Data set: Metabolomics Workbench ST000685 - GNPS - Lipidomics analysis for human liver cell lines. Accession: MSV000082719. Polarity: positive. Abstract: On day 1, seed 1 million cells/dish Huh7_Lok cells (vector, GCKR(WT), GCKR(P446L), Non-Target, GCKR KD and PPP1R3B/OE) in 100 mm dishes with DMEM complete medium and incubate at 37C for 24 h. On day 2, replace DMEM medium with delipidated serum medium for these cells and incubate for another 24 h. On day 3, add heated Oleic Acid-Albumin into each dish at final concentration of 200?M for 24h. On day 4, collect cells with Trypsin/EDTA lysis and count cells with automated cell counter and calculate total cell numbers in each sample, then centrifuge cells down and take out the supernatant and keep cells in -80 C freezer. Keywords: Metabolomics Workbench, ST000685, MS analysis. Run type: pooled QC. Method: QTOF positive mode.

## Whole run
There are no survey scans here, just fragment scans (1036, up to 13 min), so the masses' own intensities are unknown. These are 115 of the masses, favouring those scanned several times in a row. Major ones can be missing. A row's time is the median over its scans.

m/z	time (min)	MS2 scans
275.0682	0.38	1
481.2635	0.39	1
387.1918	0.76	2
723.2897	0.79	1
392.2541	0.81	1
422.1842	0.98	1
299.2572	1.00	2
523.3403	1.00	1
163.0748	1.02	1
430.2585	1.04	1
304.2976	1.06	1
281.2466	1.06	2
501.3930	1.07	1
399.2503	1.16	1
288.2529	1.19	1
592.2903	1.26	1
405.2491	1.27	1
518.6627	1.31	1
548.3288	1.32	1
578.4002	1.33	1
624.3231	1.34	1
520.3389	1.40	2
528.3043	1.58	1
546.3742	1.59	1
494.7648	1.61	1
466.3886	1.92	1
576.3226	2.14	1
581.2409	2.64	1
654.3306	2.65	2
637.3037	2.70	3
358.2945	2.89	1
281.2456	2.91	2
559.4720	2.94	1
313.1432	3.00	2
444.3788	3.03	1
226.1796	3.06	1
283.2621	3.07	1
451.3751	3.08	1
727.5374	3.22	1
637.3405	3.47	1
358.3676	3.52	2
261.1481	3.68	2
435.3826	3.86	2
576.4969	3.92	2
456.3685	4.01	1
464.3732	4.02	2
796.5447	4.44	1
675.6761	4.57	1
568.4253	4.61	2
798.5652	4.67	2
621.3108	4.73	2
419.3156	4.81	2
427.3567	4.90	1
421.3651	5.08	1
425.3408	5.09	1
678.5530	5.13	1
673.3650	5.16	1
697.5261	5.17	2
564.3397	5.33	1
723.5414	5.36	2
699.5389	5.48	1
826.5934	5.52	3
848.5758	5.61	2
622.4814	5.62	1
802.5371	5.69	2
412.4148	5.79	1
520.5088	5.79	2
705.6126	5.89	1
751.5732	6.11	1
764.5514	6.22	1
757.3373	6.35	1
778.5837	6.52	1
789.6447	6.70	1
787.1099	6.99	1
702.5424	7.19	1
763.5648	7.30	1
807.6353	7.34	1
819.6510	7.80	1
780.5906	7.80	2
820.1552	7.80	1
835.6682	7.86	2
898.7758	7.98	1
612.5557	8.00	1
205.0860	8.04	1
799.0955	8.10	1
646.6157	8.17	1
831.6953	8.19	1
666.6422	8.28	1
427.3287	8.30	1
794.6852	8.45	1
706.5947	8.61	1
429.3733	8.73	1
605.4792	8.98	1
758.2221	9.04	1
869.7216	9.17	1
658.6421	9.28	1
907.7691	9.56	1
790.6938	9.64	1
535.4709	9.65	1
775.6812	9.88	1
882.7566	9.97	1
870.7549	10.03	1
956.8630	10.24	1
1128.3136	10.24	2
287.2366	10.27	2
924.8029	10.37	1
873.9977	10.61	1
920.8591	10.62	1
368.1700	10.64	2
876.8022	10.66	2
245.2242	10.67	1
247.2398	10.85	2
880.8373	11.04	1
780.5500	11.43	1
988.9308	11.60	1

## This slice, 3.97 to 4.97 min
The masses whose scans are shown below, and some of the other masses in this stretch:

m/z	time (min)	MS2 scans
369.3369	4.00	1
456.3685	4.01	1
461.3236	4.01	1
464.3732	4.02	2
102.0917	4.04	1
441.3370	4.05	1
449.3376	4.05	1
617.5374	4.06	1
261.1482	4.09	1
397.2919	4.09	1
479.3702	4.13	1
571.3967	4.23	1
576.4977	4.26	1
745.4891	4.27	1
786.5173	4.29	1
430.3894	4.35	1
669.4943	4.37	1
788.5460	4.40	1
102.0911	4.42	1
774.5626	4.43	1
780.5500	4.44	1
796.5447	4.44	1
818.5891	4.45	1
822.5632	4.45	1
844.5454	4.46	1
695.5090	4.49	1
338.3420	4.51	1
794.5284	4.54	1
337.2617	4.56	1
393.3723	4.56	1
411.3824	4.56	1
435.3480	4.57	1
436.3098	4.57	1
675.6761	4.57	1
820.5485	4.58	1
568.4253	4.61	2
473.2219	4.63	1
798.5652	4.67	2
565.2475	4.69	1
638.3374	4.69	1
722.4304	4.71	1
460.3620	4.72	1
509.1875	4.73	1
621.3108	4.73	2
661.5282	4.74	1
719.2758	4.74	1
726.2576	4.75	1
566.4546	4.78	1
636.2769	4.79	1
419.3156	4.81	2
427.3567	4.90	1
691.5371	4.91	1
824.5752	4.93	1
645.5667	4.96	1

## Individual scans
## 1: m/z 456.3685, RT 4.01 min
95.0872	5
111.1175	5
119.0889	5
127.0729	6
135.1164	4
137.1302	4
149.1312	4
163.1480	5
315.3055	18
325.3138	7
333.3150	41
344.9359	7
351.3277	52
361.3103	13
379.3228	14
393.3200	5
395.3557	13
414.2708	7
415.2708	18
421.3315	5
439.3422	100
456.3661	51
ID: Likely formula C26H46O5 ([M+NH4]+, ion C26H50NO5+). A better scan would help confirm this.
Peak formulas, by exact mass: 456.3661 = precursor | 439.3422 = C26H47O5+ (loss of NH3) | 421.3315 = C26H45O4+ (loss of H2O + NH3) | 361.3103 = C24H41O2+ | 333.3150 = C23H41O+ (loss of C3H9NO4) | 315.3055 = C23H39+ | 163.1480 = C12H19+ | 149.1312 = C11H17+ | 135.1164 = C10H15+ | 111.1175 = C8H15+
Possible structures for C26H46O5 [M+NH4]+ (probability): CCCCCCCCCCCCCCCCCC=C1CC(CO)(COC(C)=O)OC1=O (0.19) | something else (0.81)

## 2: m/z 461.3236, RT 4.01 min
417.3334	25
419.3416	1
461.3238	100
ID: Appears at about the same time as scan 1, and together they fit one molecule, C26H46O5, as [M+NH4]+ there and [M+Na]+ here. That would make the ion C26H46NaO5+.
Peak formulas, by exact mass: 461.3238 = precursor | 417.3334 = C25H46NaO3+ (loss of CO2)

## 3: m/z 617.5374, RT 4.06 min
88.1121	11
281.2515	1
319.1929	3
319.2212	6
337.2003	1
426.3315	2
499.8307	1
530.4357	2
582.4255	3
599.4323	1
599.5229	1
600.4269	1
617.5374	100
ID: Mass differences fit H2O to 599.5229. Fragments with one fitting formula: 88.1121 C5H14N+.

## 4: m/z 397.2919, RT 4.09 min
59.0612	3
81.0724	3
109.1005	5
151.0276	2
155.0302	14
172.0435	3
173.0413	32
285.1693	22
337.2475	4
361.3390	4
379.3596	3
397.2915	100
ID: Fragments with one fitting formula: 109.1005 C8H13+, 59.0612 C2H7N2+.

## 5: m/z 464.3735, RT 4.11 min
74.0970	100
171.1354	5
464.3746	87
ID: Best ion formula, uncertain: C28H50NO4+.
Peak formulas, by exact mass: 464.3746 = precursor | 74.0970 = C4H12N+

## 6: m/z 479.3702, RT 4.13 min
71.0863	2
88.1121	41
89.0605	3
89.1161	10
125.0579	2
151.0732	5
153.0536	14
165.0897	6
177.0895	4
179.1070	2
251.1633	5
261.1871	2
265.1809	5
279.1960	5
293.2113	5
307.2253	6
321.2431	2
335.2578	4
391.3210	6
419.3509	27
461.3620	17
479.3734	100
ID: Fragments with one fitting formula: 89.0605 C4H9O2+, 88.1121 C5H14N+.

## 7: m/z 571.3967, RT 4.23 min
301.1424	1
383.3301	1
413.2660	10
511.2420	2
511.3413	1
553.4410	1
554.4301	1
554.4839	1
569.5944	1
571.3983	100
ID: Best ion formula, uncertain: C33H56NaO6+.
Peak formulas, by exact mass: 571.3983 = precursor | 511.3413 = C30H48NaO5+ (loss of C3H8O) | 413.2660 = C24H38NaO4+ (loss of C9H18O2) | 383.3301 = C27H43O+ (loss of C6H13NaO5) | 301.1424 = C18H21O4+
Possible structures for C33H56O6 [M+Na]+ (probability): CCCCCCCCC(=O)OC1CCC2(C)C(C1)CC(O)C1C2CC(O)C2(C)C(C(C)CCC(=O)O)CCC12 (0.41) | something else (0.59)

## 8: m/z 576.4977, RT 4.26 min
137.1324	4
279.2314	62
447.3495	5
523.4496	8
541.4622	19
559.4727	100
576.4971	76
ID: Likely formula C36H62O4 ([M+NH4]+, ion C36H66NO4+). Class: Fatty Acyls.
Peak formulas, by exact mass: 576.4971 = precursor | 559.4727 = C36H63O4+ (loss of NH3) | 541.4622 = C36H61O3+ (loss of H2O + NH3) | 523.4496 = C36H59O2+ (loss of 2 H2O + NH3) | 279.2314 = C18H31O2+ | 137.1324 = C10H17+

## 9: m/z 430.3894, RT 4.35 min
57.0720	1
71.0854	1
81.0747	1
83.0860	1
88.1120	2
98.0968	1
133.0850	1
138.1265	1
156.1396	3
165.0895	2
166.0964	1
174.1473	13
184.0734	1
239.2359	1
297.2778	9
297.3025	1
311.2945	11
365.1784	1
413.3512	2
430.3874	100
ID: Best ion formula, uncertain: C25H52NO4+.
Peak formulas, by exact mass: 430.3874 = precursor | 311.2945 = C20H39O2+ (loss of C5H13NO2) | 297.2778 = C19H37O2+ (loss of C6H15NO2) | 239.2359 = C16H31O+ (loss of C9H21NO3) | 174.1473 = C9H20NO2+ | 138.1265 = C9H16N+ | 98.0968 = C6H12N+ | 88.1120 = C5H14N+ | 83.0860 = C6H11+ | 71.0854 = C5H11+

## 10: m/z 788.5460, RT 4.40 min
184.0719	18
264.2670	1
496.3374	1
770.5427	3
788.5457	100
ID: Tentatively the lipid PC 34:3;O2 (C42H78NO10P, [M+H]+). A better scan would help confirm this.
Peak formulas, by exact mass: 788.5457 = precursor | 496.3374 = C24H51NO7P+ | 264.2670 = C18H34N+ | 184.0719 = C5H15NO4P+

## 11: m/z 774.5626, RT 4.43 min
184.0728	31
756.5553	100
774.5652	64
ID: Probably PC 34:2;O, C42H80NO9P, as [M+H]+.
Peak formulas, by exact mass: 774.5652 = precursor | 756.5553 = C42H79NO8P+ (loss of H2O) | 184.0728 = C5H15NO4P+

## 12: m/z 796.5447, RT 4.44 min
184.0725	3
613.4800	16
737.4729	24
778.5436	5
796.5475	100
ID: Comes out with scan 11, and together they fit one molecule, C42H80NO9P, as [M+H]+ there and [M+Na]+ here. Probably PC 34:2;O, C42H80NO9P, as [M+Na]+.
Peak formulas, by exact mass: 796.5475 = precursor | 737.4729 = C39H71NaO9P+ (loss of C3H9N)

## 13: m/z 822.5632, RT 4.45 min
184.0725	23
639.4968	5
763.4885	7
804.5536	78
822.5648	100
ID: Probably PC 38:6;O, C46H80NO9P, as [M+H]+.
Peak formulas, by exact mass: 822.5648 = precursor | 804.5536 = C46H79NO8P+ (loss of H2O) | 763.4885 = C43H72O9P+ (loss of C3H9N) | 184.0725 = C5H15NO4P+

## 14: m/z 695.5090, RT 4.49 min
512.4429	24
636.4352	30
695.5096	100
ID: [M+Na]+ of SM 32:2;O2, C37H73N2O6P.
Peak formulas, by exact mass: 695.5096 = precursor | 636.4352 = C34H64NNaO6P+ (loss of C3H9N)

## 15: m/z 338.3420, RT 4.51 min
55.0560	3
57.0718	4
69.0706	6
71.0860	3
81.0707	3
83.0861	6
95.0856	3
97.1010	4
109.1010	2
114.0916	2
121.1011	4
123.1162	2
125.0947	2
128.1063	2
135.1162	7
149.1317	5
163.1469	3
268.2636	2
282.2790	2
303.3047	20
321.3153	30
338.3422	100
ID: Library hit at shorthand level: FA 22:1 amide | C22H43NO | [M+H]+.
Peak formulas, by exact mass: 338.3422 = precursor | 321.3153 = C22H41O+ (loss of NH3) | 303.3047 = C22H39+ (loss of H2O + NH3) | 163.1469 = C12H19+ | 149.1317 = C11H17+ | 135.1162 = C10H15+ | 128.1063 = C7H14NO+ | 123.1162 = C9H15+ | 121.1011 = C9H13+ | 114.0916 = C6H12NO+ | 109.1010 = C8H13+ | 97.1010 = C7H13+ | 95.0856 = C7H11+ | 83.0861 = C6H11+ | 81.0707 = C6H9+ | 71.0860 = C5H11+ | 69.0706 = C5H9+

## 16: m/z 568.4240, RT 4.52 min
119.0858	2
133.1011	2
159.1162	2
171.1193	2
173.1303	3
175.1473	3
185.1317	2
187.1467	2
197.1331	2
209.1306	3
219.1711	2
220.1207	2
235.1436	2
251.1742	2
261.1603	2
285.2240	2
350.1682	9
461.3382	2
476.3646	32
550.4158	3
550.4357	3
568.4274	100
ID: Fragments with one fitting formula: 159.1162 C12H15+, 133.1011 C10H13+, 119.0858 C9H11+.

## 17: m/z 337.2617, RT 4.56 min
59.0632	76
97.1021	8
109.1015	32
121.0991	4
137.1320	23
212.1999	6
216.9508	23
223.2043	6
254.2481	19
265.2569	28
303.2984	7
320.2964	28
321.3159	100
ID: Fragments with one fitting formula: 137.1320 C10H17+, 109.1015 C8H13+.

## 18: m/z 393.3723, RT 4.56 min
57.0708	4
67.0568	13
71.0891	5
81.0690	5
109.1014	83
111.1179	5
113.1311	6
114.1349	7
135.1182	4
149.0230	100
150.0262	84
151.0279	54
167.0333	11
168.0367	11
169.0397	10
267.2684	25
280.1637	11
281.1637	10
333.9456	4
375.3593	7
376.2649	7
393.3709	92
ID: Best ion formula, uncertain: C26H49O2+. This ion alone may not settle the call.

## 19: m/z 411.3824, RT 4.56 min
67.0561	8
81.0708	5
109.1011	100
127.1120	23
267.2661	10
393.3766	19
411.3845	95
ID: Best ion formula, uncertain: C26H51O3+. The call may need more than this one scan.
Peak formulas, by exact mass: 411.3845 = precursor | 267.2661 = C18H35O+ (loss of C8H16O2) | 127.1120 = C8H15O+ | 109.1011 = C8H13+

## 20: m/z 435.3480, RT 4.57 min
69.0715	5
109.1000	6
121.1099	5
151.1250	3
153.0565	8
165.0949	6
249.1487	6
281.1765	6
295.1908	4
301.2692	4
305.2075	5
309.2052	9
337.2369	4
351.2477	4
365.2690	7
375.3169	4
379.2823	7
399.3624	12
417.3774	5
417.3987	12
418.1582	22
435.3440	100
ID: Best ion formula, uncertain: C27H47O4+. A better scan would help confirm this.

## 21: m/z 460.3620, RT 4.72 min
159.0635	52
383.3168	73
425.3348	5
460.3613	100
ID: Best ion formula, uncertain: C25H50NO6+.
Peak formulas, by exact mass: 460.3613 = precursor | 383.3168 = C23H43O4+ (loss of C2H7NO2)

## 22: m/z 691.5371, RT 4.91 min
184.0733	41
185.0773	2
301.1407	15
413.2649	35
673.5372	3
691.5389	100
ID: Candidate ion formulas, none certain: C37H76N2O7P+, score 0.30.

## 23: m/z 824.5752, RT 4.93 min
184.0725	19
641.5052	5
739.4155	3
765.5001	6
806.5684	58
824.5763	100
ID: Best ion formula, uncertain: C46H83NO9P+.
Peak formulas, by exact mass: 824.5763 = precursor | 806.5684 = C46H81NO8P+ (loss of H2O) | 765.5001 = C43H74O9P+ (loss of C3H9N) | 641.5052 = C41H70O3P+ (loss of C5H13NO6) | 184.0725 = C5H15NO4P+

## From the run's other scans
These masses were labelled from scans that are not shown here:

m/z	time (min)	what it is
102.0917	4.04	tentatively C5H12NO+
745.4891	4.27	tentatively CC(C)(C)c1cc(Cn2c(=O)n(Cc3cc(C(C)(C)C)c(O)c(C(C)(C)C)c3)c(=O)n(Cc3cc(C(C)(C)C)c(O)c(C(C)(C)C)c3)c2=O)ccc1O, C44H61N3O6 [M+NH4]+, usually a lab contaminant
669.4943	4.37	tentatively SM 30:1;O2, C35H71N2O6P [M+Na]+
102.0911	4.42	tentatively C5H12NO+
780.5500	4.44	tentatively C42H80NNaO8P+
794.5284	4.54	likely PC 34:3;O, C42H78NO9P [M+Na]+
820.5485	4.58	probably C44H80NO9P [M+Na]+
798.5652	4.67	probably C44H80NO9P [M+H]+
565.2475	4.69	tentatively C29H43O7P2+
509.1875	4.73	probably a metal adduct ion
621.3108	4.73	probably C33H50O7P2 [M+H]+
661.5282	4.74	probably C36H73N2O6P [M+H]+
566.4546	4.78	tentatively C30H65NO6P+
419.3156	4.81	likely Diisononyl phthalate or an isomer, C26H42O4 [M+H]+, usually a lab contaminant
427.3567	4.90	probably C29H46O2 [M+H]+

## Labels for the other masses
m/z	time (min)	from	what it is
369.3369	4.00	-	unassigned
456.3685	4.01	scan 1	probably C26H46O5 [M+NH4]+
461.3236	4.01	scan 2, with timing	probably [M+Na]+ of the molecule that gives 456.3685 (C26H46O5)
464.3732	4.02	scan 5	tentatively C28H50NO4+
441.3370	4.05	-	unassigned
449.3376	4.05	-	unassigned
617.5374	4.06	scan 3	unassigned
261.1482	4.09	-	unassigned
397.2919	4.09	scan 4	unassigned
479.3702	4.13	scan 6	unassigned
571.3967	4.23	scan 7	tentatively C33H56NaO6+
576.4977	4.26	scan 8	probably C36H62O4 [M+NH4]+
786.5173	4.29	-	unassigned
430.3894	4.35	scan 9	tentatively C25H52NO4+
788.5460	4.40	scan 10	tentatively PC 34:3;O2, C42H78NO10P [M+H]+
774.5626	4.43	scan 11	likely PC 34:2;O, C42H80NO9P [M+H]+
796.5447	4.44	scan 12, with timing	probably [M+Na]+ of the molecule that gives 774.5626 (likely PC 34:2;O)
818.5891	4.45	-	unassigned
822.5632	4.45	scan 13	likely PC 38:6;O, C46H80NO9P [M+H]+
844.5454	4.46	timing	probably [M+Na]+ of the molecule that gives 822.5632 (likely PC 38:6;O)
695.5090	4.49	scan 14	SM 32:2;O2, C37H73N2O6P [M+Na]+
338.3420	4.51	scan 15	putatively FA 22:1 amide, C22H43NO [M+H]+, usually a lab contaminant
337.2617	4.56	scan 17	unassigned
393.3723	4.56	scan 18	tentatively C26H49O2+
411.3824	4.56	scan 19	tentatively C26H51O3+
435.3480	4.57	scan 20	tentatively C27H47O4+
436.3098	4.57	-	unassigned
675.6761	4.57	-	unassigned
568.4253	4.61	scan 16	unassigned
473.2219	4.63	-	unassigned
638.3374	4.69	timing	probably [M+NH4]+ of the molecule that gives 621.3108 (C33H50O7P2)
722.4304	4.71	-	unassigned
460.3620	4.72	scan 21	tentatively C25H50NO6+
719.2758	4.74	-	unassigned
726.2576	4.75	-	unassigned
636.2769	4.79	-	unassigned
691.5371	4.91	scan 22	unassigned
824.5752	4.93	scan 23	tentatively C46H83NO9P+
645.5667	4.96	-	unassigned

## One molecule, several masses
- At 4.01 min, 2 masses probably come from one molecule, C26H46O5: 456.3685 [M+NH4]+ and 461.3236 [M+Na]+.
- At 4.43 min, 2 masses probably come from one molecule, likely PC 34:2;O (C42H80NO9P): 774.5626 [M+H]+ and 796.5447 [M+Na]+.
- At 4.45 min, 2 masses probably come from one molecule, likely PC 38:6;O (C46H80NO9P): 822.5632 [M+H]+ and 844.5454 [M+Na]+.
- At 4.73 min, 2 masses probably come from one molecule, C33H50O7P2: 621.3108 [M+H]+ and 638.3374 [M+NH4]+.